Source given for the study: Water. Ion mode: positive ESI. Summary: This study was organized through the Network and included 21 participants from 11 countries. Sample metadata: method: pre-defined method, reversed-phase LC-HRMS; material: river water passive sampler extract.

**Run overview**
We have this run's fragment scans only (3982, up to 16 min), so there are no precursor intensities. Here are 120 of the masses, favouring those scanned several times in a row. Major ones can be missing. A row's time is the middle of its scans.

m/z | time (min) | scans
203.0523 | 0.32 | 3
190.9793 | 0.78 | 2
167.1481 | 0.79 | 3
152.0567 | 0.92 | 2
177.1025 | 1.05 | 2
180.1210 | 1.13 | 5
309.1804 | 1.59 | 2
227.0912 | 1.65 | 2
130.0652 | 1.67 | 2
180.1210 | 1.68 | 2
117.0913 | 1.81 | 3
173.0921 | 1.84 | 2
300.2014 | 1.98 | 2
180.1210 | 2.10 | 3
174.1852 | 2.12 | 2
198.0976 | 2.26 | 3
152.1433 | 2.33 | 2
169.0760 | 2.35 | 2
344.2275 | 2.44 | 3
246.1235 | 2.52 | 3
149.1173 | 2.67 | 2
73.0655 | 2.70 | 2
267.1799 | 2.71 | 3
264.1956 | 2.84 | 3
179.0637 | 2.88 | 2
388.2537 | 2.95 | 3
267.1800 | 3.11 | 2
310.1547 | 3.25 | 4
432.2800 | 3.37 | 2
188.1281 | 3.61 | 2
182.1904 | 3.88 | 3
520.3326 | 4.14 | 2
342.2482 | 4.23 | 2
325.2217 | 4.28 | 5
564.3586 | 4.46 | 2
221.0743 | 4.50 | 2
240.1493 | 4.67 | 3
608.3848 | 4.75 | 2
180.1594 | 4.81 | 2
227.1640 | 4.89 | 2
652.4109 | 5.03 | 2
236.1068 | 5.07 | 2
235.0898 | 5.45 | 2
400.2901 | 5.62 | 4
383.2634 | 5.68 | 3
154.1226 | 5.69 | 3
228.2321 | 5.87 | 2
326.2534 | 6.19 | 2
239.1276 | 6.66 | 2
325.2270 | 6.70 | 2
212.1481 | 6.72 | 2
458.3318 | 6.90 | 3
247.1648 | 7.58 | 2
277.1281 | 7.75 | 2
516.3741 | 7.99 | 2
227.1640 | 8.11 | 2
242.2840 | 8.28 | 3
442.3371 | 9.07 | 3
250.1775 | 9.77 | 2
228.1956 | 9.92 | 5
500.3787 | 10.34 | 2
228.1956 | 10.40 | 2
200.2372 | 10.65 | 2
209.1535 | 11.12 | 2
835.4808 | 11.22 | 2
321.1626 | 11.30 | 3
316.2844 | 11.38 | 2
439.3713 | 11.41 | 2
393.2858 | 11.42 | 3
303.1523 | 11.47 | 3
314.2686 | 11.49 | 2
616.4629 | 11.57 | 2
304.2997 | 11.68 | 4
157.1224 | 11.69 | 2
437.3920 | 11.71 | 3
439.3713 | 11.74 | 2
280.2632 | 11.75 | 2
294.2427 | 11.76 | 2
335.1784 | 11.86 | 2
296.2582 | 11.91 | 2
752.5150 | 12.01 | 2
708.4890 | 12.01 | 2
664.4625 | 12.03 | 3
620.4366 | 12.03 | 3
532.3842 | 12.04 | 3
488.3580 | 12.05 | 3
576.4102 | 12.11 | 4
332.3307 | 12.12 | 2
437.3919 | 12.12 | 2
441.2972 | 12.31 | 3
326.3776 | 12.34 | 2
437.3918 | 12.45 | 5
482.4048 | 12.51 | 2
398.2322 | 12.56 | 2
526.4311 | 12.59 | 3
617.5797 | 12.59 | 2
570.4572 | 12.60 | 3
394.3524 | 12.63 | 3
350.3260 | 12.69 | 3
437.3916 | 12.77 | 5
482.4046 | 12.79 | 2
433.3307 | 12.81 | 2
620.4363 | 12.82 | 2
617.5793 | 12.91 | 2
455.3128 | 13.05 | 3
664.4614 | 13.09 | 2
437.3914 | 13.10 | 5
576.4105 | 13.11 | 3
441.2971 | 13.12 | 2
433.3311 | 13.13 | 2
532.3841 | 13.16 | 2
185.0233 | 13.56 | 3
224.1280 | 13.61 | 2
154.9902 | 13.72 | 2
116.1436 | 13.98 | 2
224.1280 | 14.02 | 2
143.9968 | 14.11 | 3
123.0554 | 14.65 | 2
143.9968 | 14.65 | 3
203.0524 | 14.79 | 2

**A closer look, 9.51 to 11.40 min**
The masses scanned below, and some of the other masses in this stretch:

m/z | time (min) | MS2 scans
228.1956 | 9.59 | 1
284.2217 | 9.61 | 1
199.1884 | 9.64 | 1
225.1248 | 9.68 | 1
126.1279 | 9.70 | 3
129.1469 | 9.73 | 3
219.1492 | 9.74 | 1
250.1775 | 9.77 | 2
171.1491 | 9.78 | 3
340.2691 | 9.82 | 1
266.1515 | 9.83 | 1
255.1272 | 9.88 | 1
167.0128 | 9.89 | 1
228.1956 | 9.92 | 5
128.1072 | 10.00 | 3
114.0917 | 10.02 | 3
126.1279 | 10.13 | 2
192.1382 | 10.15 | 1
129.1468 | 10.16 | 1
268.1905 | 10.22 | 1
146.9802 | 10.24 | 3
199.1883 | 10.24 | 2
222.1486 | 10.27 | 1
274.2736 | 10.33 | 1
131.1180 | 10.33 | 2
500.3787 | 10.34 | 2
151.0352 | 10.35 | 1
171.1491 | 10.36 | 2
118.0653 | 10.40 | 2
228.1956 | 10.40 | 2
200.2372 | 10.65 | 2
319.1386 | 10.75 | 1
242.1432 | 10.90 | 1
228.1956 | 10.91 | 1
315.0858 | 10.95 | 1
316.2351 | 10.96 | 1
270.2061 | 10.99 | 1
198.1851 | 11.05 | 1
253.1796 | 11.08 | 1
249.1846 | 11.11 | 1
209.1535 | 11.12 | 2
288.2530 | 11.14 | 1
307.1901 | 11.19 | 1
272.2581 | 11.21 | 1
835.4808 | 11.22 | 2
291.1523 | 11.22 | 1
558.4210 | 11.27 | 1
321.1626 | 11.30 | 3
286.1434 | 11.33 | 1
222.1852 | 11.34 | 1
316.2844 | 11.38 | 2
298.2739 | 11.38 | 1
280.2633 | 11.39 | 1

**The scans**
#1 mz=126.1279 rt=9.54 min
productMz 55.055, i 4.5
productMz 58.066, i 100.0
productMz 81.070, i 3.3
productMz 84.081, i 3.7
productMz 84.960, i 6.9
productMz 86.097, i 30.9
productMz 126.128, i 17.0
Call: Ion formula probably C8H16N+.
Fragment ions: 55.055: C4H7+ loss of C4H9N | 58.066: C3H8N+ loss of C5H8 | 86.097: C5H12N+ loss of C3H4 | 126.128: precursor

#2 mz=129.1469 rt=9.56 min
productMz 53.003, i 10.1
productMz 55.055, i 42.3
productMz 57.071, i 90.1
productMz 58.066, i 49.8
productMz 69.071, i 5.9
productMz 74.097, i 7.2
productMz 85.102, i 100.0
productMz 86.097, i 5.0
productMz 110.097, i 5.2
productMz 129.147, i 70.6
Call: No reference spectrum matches. Formula: undetermined.

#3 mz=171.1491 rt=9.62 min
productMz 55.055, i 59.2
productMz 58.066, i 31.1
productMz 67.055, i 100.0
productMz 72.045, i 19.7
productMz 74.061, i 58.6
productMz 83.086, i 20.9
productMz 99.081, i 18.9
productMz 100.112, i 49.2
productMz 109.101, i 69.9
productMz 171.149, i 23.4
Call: Likely formula C9H18N2O ([M+H]+, ion C9H19N2O+).
Fragment ions: 55.055: C4H7+ loss of C5H12N2O | 58.066: C3H8N+ loss of C6H11NO | 67.055: C5H7+ loss of C4H12N2O | 72.045: C3H6NO+ loss of C6H13N | 74.061: C3H8NO+ loss of C6H11N | 83.086: C6H11+ loss of C3H8N2O | 99.081: C6H11O+ loss of C3H8N2 | 100.112: C6H14N+ loss of C3H5NO | 109.101: C8H13+ loss of CH6N2O | 171.149: precursor

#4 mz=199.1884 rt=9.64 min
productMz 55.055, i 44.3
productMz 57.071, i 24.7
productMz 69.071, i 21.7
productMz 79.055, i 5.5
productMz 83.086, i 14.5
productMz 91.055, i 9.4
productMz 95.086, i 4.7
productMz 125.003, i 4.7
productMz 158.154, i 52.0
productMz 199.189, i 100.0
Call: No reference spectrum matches. Formula: undetermined.

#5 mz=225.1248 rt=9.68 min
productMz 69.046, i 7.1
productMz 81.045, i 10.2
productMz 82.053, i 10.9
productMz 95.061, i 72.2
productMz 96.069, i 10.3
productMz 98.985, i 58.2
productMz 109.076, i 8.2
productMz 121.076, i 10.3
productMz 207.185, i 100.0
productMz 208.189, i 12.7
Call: Likely formula C9H21O4P ([M+H]+, ion C9H22O4P+).

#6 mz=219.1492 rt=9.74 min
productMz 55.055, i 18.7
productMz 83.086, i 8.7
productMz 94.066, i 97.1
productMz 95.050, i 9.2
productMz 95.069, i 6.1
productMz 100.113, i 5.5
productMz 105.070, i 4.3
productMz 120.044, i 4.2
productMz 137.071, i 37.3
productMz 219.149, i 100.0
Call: [M+H]+ of C13H18N2O, probably 1-cyclohexyl-3-phenylurea, O=C(Nc1ccccc1)NC1CCCCC1. Likely class: Benzene and substituted derivatives.
Fragment ions: 55.055: C4H7+ loss of C9H12N2O | 83.086: C6H11+ loss of C7H8N2O | 94.066: C6H8N+ loss of C7H11NO | 95.050: C6H7O+ loss of C7H12N2 | 100.113: C6H14N+ loss of C7H5NO | 105.070: C8H9+ loss of C5H10N2O | 120.044: C7H6NO+ loss of C6H13N | 137.071: C7H9N2O+ loss of C6H10 | 219.149: precursor
Candidates for C13H18N2O [M+H]+, with the chance of each: 74% 1-cyclohexyl-3-phenylurea, O=C(Nc1ccccc1)NC1CCCCC1 | 26% none of these

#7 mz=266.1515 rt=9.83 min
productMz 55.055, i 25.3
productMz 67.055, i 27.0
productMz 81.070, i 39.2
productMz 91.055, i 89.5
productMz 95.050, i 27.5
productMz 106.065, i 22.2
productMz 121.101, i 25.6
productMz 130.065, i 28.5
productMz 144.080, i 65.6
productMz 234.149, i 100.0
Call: Likely formula C13H25NO2 ([M+K]+, ion C13H25KNO2+). This ion alone may not settle the call.
Fragment ions: 55.055: C4H7+ | 67.055: C5H7+ loss of C8H18KNO2 | 81.070: C6H9+ loss of C7H16KNO2 | 91.055: C7H7+ | 95.050: C6H7O+ | 106.065: C7H8N+ | 121.101: C9H13+

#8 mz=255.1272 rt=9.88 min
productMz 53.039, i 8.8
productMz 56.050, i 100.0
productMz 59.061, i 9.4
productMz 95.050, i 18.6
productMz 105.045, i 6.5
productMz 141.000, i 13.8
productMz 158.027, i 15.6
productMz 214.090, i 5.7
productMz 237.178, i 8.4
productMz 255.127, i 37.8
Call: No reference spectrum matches. Formula: undetermined. Small ions: 105.045 C6H5N2+, 95.050 C6H7O+.

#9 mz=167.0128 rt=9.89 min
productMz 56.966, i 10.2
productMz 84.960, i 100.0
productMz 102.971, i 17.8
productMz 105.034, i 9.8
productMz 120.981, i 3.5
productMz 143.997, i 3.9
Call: Reads as inorganic or metal-containing ion.

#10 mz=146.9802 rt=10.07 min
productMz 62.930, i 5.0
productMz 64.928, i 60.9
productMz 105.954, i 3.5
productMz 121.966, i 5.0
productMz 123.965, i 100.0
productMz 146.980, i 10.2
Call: Reads as inorganic or metal-containing ion.

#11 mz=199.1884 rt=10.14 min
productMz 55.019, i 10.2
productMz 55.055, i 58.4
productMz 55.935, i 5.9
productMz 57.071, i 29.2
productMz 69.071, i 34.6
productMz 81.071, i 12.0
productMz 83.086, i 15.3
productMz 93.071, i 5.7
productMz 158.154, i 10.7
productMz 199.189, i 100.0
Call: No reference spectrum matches. Formula: undetermined.

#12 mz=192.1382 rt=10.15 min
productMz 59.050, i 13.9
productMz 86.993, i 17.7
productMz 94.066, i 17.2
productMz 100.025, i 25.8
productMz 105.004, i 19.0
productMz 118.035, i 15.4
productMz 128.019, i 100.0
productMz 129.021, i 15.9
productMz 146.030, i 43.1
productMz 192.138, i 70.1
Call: Ion formula probably C12H18NO+. This spectrum alone may not be enough to confirm it. Some main peaks are unassigned, so the spectrum may be mixed.

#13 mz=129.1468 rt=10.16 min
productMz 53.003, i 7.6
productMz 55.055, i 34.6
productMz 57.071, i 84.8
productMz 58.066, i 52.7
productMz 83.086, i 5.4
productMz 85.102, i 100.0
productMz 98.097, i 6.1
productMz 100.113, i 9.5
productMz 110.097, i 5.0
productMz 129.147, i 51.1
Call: Ion formula probably C8H18N+. What was isolated is the M+1 isotope of that ion.

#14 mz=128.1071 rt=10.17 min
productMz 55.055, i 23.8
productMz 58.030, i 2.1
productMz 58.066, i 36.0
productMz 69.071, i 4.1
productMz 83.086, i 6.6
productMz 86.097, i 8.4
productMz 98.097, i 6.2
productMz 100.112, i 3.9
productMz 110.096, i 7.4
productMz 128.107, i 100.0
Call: Likely formula C7H13NO ([M+H]+, ion C7H14NO+).
Fragment ions: 55.055: C4H7+ loss of C3H7NO | 58.030: C2H4NO+ loss of C5H10 | 58.066: C3H8N+ loss of C4H6O | 69.071: C5H9+ loss of C2H5NO | 83.086: C6H11+ loss of CH3NO | 86.097: C5H12N+ loss of C2H2O | 98.097: C6H12N+ loss of CH2O | 100.112: C6H14N+ loss of CO | 110.096: C7H12N+ loss of H2O | 128.107: precursor
Candidates for C7H13NO [M+H]+, with the chance of each: 7% azepane-1-carbaldehyde, O=CN1CCCCCC1 | 3% azocan-2-one, O=C1CCCCCCN1 | 90% none of these

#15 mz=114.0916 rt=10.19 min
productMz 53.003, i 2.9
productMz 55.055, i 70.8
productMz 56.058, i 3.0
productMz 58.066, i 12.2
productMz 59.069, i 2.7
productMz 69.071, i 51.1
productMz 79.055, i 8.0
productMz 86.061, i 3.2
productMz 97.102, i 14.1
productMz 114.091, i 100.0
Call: [M+H]+ of C6H11NO, probably Caprolactam, OC1=NCCCCC1.
Fragment ions: 53.003: C3HO+ | 55.055: C4H7+ loss of C2H5NO | 58.066: C3H8N+ loss of C3H4O | 69.071: C5H9+ loss of CH3NO | 79.055: C6H7+ loss of H2O + NH3 | 86.061: C4H8NO+ loss of C2H4 | 114.091: precursor
Candidates for C6H11NO [M+H]+, with the chance of each: 79% Caprolactam, OC1=NCCCCC1 | 21% none of these

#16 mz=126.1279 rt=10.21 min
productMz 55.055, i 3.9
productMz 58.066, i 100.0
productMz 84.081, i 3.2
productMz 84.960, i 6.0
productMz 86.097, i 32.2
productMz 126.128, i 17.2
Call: Ion formula probably C8H16N+.
Fragment ions: 58.066: C3H8N+ loss of C5H8 | 86.097: C5H12N+ loss of C3H4 | 126.128: precursor

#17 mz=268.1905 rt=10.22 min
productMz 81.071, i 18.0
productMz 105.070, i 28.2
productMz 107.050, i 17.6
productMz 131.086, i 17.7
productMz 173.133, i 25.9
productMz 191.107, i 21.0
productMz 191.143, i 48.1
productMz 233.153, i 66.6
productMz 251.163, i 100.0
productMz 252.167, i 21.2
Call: Likely formula C15H22O3 ([M+NH4]+, ion C15H26NO3+).
Fragment ions: 81.071: C6H9+ loss of C9H17NO3 | 105.070: C8H9+ loss of C7H17NO3 | 107.050: C7H7O+ loss of C8H19NO2 | 131.086: C10H11+ | 173.133: C13H17+ | 191.107: C12H15O2+ | 191.143: C13H19O+ loss of C2H7NO2 | 233.153: C15H21O2+ loss of H2O + NH3

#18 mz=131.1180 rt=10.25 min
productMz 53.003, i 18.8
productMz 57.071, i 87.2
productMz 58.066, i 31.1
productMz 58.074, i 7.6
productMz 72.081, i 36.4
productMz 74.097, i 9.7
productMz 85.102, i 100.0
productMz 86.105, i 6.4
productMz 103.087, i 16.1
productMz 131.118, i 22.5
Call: Likely formula C6H14N2O ([M+H]+, ion C6H15N2O+).
Fragment ions: 53.003: C3HO+ | 57.071: C4H9+ loss of C2H6N2O | 58.066: C3H8N+ loss of C3H7NO | 72.081: C4H10N+ loss of C2H5NO | 74.097: C4H12N+ loss of C2H3NO | 103.087: C4H11N2O+ loss of C2H4 | 131.118: precursor
Candidates for C6H14N2O [M+H]+, with the chance of each: 31% N-butyl-N-ethylnitrous amide, CCCCN(CC)N=O | 69% none of these

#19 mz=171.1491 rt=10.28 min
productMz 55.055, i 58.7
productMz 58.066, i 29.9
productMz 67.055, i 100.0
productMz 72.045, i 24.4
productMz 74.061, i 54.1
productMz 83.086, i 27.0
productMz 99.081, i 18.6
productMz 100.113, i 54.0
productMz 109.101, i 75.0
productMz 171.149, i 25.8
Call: Likely formula C9H18N2O ([M+H]+, ion C9H19N2O+).
Fragment ions: 55.055: C4H7+ loss of C5H12N2O | 58.066: C3H8N+ loss of C6H11NO | 67.055: C5H7+ loss of C4H12N2O | 72.045: C3H6NO+ loss of C6H13N | 74.061: C3H8NO+ loss of C6H11N | 83.086: C6H11+ loss of C3H8N2O | 99.081: C6H11O+ loss of C3H8N2 | 100.113: C6H14N+ loss of C3H5NO | 109.101: C8H13+ loss of CH6N2O | 171.149: precursor

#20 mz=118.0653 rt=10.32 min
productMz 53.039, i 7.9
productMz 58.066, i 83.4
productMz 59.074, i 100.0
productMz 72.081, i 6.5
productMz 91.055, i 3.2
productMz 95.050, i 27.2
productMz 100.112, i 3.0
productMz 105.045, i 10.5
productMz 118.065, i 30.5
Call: The ion is C8H8N+.

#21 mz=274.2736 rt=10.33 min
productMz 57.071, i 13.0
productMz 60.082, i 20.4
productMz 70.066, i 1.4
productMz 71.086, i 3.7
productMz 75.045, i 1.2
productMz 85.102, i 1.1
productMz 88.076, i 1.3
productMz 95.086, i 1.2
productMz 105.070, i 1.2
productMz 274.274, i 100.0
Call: [M]+ of C16H36NO2; a weak lead is (3-decoxy-2-hydroxypropyl)-trimethylazanium, CCCCCCCCCCOCC(O)C[N+](C)(C)C or something close to it.
Fragment ions: 57.071: C4H9+ | 60.082: C3H10N+ | 70.066: C4H8N+ | 71.086: C5H11+ | 75.045: C3H7O2+ loss of C13H29N | 85.102: C6H13+ loss of C10H23NO2 | 88.076: C4H10NO+ loss of C12H26O | 95.086: C7H11+ | 274.274: precursor

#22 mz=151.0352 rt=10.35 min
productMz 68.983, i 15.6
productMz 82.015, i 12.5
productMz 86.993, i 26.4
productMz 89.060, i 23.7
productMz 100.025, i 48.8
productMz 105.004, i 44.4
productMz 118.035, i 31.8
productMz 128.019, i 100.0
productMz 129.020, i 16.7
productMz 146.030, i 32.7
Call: Probably not a sample metabolite as such: magnesium adduct ion, MgC5H7N2O2+.

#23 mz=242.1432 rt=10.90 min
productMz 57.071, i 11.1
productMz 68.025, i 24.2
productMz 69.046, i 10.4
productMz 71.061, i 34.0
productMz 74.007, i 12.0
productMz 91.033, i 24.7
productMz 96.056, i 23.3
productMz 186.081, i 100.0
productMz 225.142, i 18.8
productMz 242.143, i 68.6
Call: C10H19N5S, seen as [M+H]+; assigned to Terbutryn, CCNc1nc(NC(C)(C)C)nc(SC)n1.
Fragment ions: 57.071: C4H9+ loss of C6H11N5S | 69.046: C3H5N2+ loss of C7H15N3S | 71.061: C3H7N2+ loss of C7H13N3S | 74.007: C2H4NS+ loss of C8H16N4 | 91.033: C2H7N2S+ loss of C8H13N3 | 96.056: C4H6N3+ loss of C6H14N2S | 186.081: C6H12N5S+ loss of C4H8 | 242.143: precursor
Candidates for C10H19N5S [M+H]+, with the chance of each: 100% Terbutryn, CCNc1nc(NC(C)(C)C)nc(SC)n1 | 0% none of these

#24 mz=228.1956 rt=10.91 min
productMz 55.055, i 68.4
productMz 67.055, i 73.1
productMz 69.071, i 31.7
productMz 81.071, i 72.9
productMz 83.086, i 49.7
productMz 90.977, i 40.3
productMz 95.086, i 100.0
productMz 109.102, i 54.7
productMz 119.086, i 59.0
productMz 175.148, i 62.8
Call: The ion is C13H26NO2+.
Fragment ions: 55.055: C4H7+ loss of C9H19NO2 | 67.055: C5H7+ loss of C8H19NO2 | 69.071: C5H9+ loss of C8H17NO2 | 81.071: C6H9+ loss of C7H17NO2 | 83.086: C6H11+ loss of C7H15NO2 | 95.086: C7H11+ loss of C6H15NO2 | 109.102: C8H13+ loss of C5H13NO2 | 119.086: C9H11+ | 175.148: C13H19+ loss of 2 H2O + NH3

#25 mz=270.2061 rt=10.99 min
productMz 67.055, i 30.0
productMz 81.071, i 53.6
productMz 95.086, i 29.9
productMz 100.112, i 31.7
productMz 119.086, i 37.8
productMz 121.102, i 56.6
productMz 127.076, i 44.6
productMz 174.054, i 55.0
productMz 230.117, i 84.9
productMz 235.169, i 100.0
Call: The ion is C15H28NO3+.
Fragment ions: 67.055: C5H7+ | 81.071: C6H9+ loss of C9H19NO3 | 95.086: C7H11+ loss of C8H17NO3 | 119.086: C9H11+ | 121.102: C9H13+ loss of C6H15NO3 | 127.076: C7H11O2+ loss of C8H17NO | 235.169: C15H23O2+ loss of H2O + NH3

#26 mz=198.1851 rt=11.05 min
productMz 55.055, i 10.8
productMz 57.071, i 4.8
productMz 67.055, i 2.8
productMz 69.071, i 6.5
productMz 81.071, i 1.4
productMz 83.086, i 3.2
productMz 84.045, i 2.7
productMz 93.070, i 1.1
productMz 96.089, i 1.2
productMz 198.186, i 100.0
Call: Likely formula C12H23NO ([M+H]+, ion C12H24NO+).
Fragment ions: 55.055: C4H7+ loss of C8H17NO | 57.071: C4H9+ loss of C8H15NO | 67.055: C5H7+ loss of C7H17NO | 69.071: C5H9+ loss of C7H15NO | 81.071: C6H9+ loss of C6H15NO | 83.086: C6H11+ loss of C6H13NO | 84.045: C4H6NO+ loss of C8H18 | 93.070: C7H9+ | 198.186: precursor

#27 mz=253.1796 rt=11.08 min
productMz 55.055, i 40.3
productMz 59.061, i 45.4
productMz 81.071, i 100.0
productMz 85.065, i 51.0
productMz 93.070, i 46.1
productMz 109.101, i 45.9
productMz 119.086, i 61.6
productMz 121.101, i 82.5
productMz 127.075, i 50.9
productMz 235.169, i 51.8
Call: Likely formula C15H24O3 ([M+H]+, ion C15H25O3+).
Fragment ions: 55.055: C4H7+ loss of C11H18O3 | 81.071: C6H9+ loss of C9H16O3 | 85.065: C5H9O+ loss of C10H16O2 | 93.070: C7H9+ loss of C8H16O3 | 109.101: C8H13+ loss of C7H12O3 | 119.086: C9H11+ loss of C6H14O3 | 121.101: C9H13+ loss of C6H12O3 | 127.075: C7H11O2+ loss of C8H14O
Candidates for C15H24O3 [M+H]+, with the chance of each: 15% tricinonoic acid, C=C(C=CC(CCC(C)=O)C(C)C)CCC(=O)O | 8% 7-methylidene-10-oxo-4-propan-2-ylundec-5-enoic acid, C=C(C=CC(CCC(=O)O)C(C)C)CCC(C)=O | 77% none of these

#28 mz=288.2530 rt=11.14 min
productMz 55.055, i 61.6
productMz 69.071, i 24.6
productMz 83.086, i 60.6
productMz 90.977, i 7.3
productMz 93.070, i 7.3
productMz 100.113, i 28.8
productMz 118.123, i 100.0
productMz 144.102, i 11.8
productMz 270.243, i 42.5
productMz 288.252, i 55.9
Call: Likely formula C16H33NO3 ([M+H]+, ion C16H34NO3+).
Fragment ions: 55.055: C4H7+ | 69.071: C5H9+ | 83.086: C6H11+ | 93.070: C7H9+ | 100.113: C6H14N+ loss of C10H20O3 | 118.123: C6H16NO+ loss of C10H18O2 | 144.102: C7H14NO2+ loss of C9H20O | 270.243: C16H32NO2+ loss of H2O | 288.252: precursor

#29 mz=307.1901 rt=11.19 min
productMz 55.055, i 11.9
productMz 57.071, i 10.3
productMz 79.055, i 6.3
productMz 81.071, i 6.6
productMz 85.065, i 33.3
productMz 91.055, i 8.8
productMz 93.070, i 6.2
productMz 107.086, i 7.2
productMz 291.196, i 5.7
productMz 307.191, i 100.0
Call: The ion is C18H27O4+.
Fragment ions: 55.055: C4H7+ | 57.071: C4H9+ | 79.055: C6H7+ | 81.071: C6H9+ | 85.065: C5H9O+ | 91.055: C7H7+ | 93.070: C7H9+ | 107.086: C8H11+ | 307.191: precursor

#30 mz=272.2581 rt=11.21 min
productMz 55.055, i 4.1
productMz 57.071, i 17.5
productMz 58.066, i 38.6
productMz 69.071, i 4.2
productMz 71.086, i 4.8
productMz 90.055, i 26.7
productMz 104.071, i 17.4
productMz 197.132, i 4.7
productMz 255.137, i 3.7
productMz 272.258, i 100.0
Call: The ion is C16H34NO2+.
Fragment ions: 55.055: C4H7+ | 57.071: C4H9+ | 58.066: C3H8N+ | 69.071: C5H9+ | 71.086: C5H11+ | 90.055: C3H8NO2+ loss of C13H26 | 104.071: C4H10NO2+ loss of C12H24 | 272.258: precursor

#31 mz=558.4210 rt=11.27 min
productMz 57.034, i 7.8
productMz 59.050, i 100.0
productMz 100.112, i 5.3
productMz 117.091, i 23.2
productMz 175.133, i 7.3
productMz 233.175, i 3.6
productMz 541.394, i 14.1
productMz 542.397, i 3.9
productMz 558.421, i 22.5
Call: C27H56O10, seen as [M+NH4]+; assigned to PPG (9), CC(O)COC(C)COC(C)COC(C)COC(C)COC(C)COC(C)COC(C)COC(C)CO.
Fragment ions: 57.034: C3H5O+ | 59.050: C3H7O+ | 117.091: C6H13O2+ | 175.133: C9H19O3+ | 558.421: precursor
Candidates for C27H56O10 [M+NH4]+, with the chance of each: 96% PPG (9), CC(O)COC(C)COC(C)COC(C)COC(C)COC(C)COC(C)COC(C)COC(C)CO | 4% none of these

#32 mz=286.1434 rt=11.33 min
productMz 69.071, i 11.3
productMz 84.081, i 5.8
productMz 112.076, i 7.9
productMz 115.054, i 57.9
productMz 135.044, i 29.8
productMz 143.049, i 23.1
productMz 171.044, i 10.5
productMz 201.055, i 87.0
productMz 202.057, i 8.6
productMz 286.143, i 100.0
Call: C17H19NO3, seen as [M+H]+. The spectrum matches Piperine, O=C(C=CC=Cc1ccc2c(c1)OCO2)N1CCCCC1 (MSI level 2).
Fragment ions: 69.071: C5H9+ | 84.081: C5H10N+ tetrahydropyridinium (piperidine type) | 112.076: C6H10NO+ loss of C11H10O2 | 115.054: C9H7+ loss of C8H13NO3 | 135.044: C8H7O2+ loss of C9H13NO | 143.049: C10H7O+ loss of C7H13NO2 | 171.044: C11H7O2+ loss of C6H13NO | 201.055: C12H9O3+ loss of C5H11N | 286.143: precursor

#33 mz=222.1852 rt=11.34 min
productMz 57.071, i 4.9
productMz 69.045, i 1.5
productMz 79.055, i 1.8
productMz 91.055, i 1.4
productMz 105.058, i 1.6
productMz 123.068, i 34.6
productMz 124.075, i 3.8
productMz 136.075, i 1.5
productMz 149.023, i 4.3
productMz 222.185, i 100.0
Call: Likely formula C14H23NO ([M+H]+, ion C14H24NO+).
Fragment ions: 57.071: C4H9+ loss of C10H15NO | 79.055: C6H7+ loss of C8H17NO | 91.055: C7H7+ loss of C7H17NO | 123.068: C7H9NO+• | 124.075: C7H10NO+ loss of C7H14 | 136.075: C8H10NO+ loss of C6H14 | 222.185: precursor

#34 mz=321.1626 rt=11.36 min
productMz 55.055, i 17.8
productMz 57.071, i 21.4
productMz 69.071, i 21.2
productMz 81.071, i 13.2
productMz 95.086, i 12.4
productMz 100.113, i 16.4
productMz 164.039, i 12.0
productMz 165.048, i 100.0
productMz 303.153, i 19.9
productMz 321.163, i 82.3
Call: Likely formula C17H24N2O2S ([M+H]+, ion C17H25N2O2S+). Likely class: Benzimidazoles.
Fragment ions: 55.055: C4H7+ | 57.071: C4H9+ | 69.071: C5H9+ | 81.071: C6H9+ | 95.086: C7H11+ | 100.113: C6H14N+ | 165.048: C8H9N2S+ loss of C9H16O2 | 303.153: C17H23N2OS+ loss of H2O | 321.163: precursor

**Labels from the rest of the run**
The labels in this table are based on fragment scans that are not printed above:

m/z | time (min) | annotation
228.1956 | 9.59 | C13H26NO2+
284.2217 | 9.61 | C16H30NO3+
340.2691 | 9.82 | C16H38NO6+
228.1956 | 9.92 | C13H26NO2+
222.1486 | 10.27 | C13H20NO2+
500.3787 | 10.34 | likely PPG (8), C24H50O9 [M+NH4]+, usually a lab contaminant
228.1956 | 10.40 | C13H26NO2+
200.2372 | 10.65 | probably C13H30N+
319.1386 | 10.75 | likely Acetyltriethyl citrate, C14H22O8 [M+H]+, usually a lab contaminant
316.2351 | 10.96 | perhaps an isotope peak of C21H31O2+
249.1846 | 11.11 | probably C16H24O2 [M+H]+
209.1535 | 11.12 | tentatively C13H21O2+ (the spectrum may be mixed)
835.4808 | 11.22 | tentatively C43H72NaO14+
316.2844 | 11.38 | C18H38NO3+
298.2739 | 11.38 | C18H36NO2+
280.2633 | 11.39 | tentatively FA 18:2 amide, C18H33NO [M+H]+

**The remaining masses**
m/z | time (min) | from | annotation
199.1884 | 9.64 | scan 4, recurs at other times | unlabelled (perhaps background, or a peak's tail)
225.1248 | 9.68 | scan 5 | probably C9H21O4P [M+H]+
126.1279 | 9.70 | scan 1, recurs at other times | tentatively C8H16N+ (perhaps background, or a peak's tail)
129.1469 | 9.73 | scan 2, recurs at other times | unlabelled (perhaps background, or a peak's tail)
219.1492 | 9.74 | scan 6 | likely 1-cyclohexyl-3-phenylurea, C13H18N2O [M+H]+
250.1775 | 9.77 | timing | probably [M+Na]+ of the molecule that gives 266.1515 (C13H25NO2)
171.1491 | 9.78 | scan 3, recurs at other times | probably C9H18N2O [M+H]+ (perhaps background, or a peak's tail)
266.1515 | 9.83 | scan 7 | probably C13H25NO2 [M+K]+
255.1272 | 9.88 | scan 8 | unlabelled
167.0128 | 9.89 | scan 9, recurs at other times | probably an inorganic or metal-containing ion (perhaps background, or a peak's tail)
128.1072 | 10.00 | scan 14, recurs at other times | probably C7H13NO [M+H]+ (perhaps background, or a peak's tail)
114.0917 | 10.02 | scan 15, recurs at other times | likely Caprolactam, C6H11NO [M+H]+, usually a lab contaminant (perhaps background, or a peak's tail)
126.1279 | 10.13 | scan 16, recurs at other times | tentatively C8H16N+ (perhaps background, or a peak's tail)
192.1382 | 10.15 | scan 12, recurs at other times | tentatively C12H18NO+ (the spectrum may be mixed) (perhaps background, or a peak's tail)
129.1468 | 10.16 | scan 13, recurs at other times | perhaps an isotope peak of C8H18N+ (perhaps background, or a peak's tail)
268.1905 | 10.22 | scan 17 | probably C15H22O3 [M+NH4]+
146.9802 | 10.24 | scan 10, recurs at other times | probably an inorganic or metal-containing ion (perhaps background, or a peak's tail)
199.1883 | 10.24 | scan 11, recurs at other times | unlabelled (perhaps background, or a peak's tail)
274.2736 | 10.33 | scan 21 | tentatively (3-decoxy-2-hydroxypropyl)-trimethylazanium or an isomer, C16H36NO2 [M]+, usually a lab contaminant
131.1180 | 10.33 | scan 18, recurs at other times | probably C6H14N2O [M+H]+ (perhaps background, or a peak's tail)
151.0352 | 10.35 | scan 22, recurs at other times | probably a magnesium adduct ion (perhaps background, or a peak's tail)
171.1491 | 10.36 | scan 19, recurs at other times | probably C9H18N2O [M+H]+ (perhaps background, or a peak's tail)
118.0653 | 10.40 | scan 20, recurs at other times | probably C8H8N+ (perhaps background, or a peak's tail)
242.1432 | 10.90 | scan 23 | Terbutryn, C10H19N5S [M+H]+
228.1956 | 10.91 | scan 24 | C13H26NO2+
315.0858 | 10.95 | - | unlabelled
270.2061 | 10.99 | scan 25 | C15H28NO3+
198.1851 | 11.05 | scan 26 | probably C12H23NO [M+H]+
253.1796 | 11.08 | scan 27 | probably C15H24O3 [M+H]+
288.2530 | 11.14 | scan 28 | probably C16H33NO3 [M+H]+
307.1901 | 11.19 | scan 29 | C18H27O4+
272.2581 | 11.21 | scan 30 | C16H34NO2+
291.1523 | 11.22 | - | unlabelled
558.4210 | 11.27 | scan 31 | PPG (9), C27H56O10 [M+NH4]+, usually a lab contaminant
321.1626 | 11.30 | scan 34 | probably C17H24N2O2S [M+H]+
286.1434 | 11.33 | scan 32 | putatively Piperine, C17H19NO3 [M+H]+
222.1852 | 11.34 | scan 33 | probably C14H23NO [M+H]+

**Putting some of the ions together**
- At 9.83 min, 2 masses probably come from one molecule, C13H25NO2: 266.1515 [M+K]+ and 250.1775 [M+Na]+.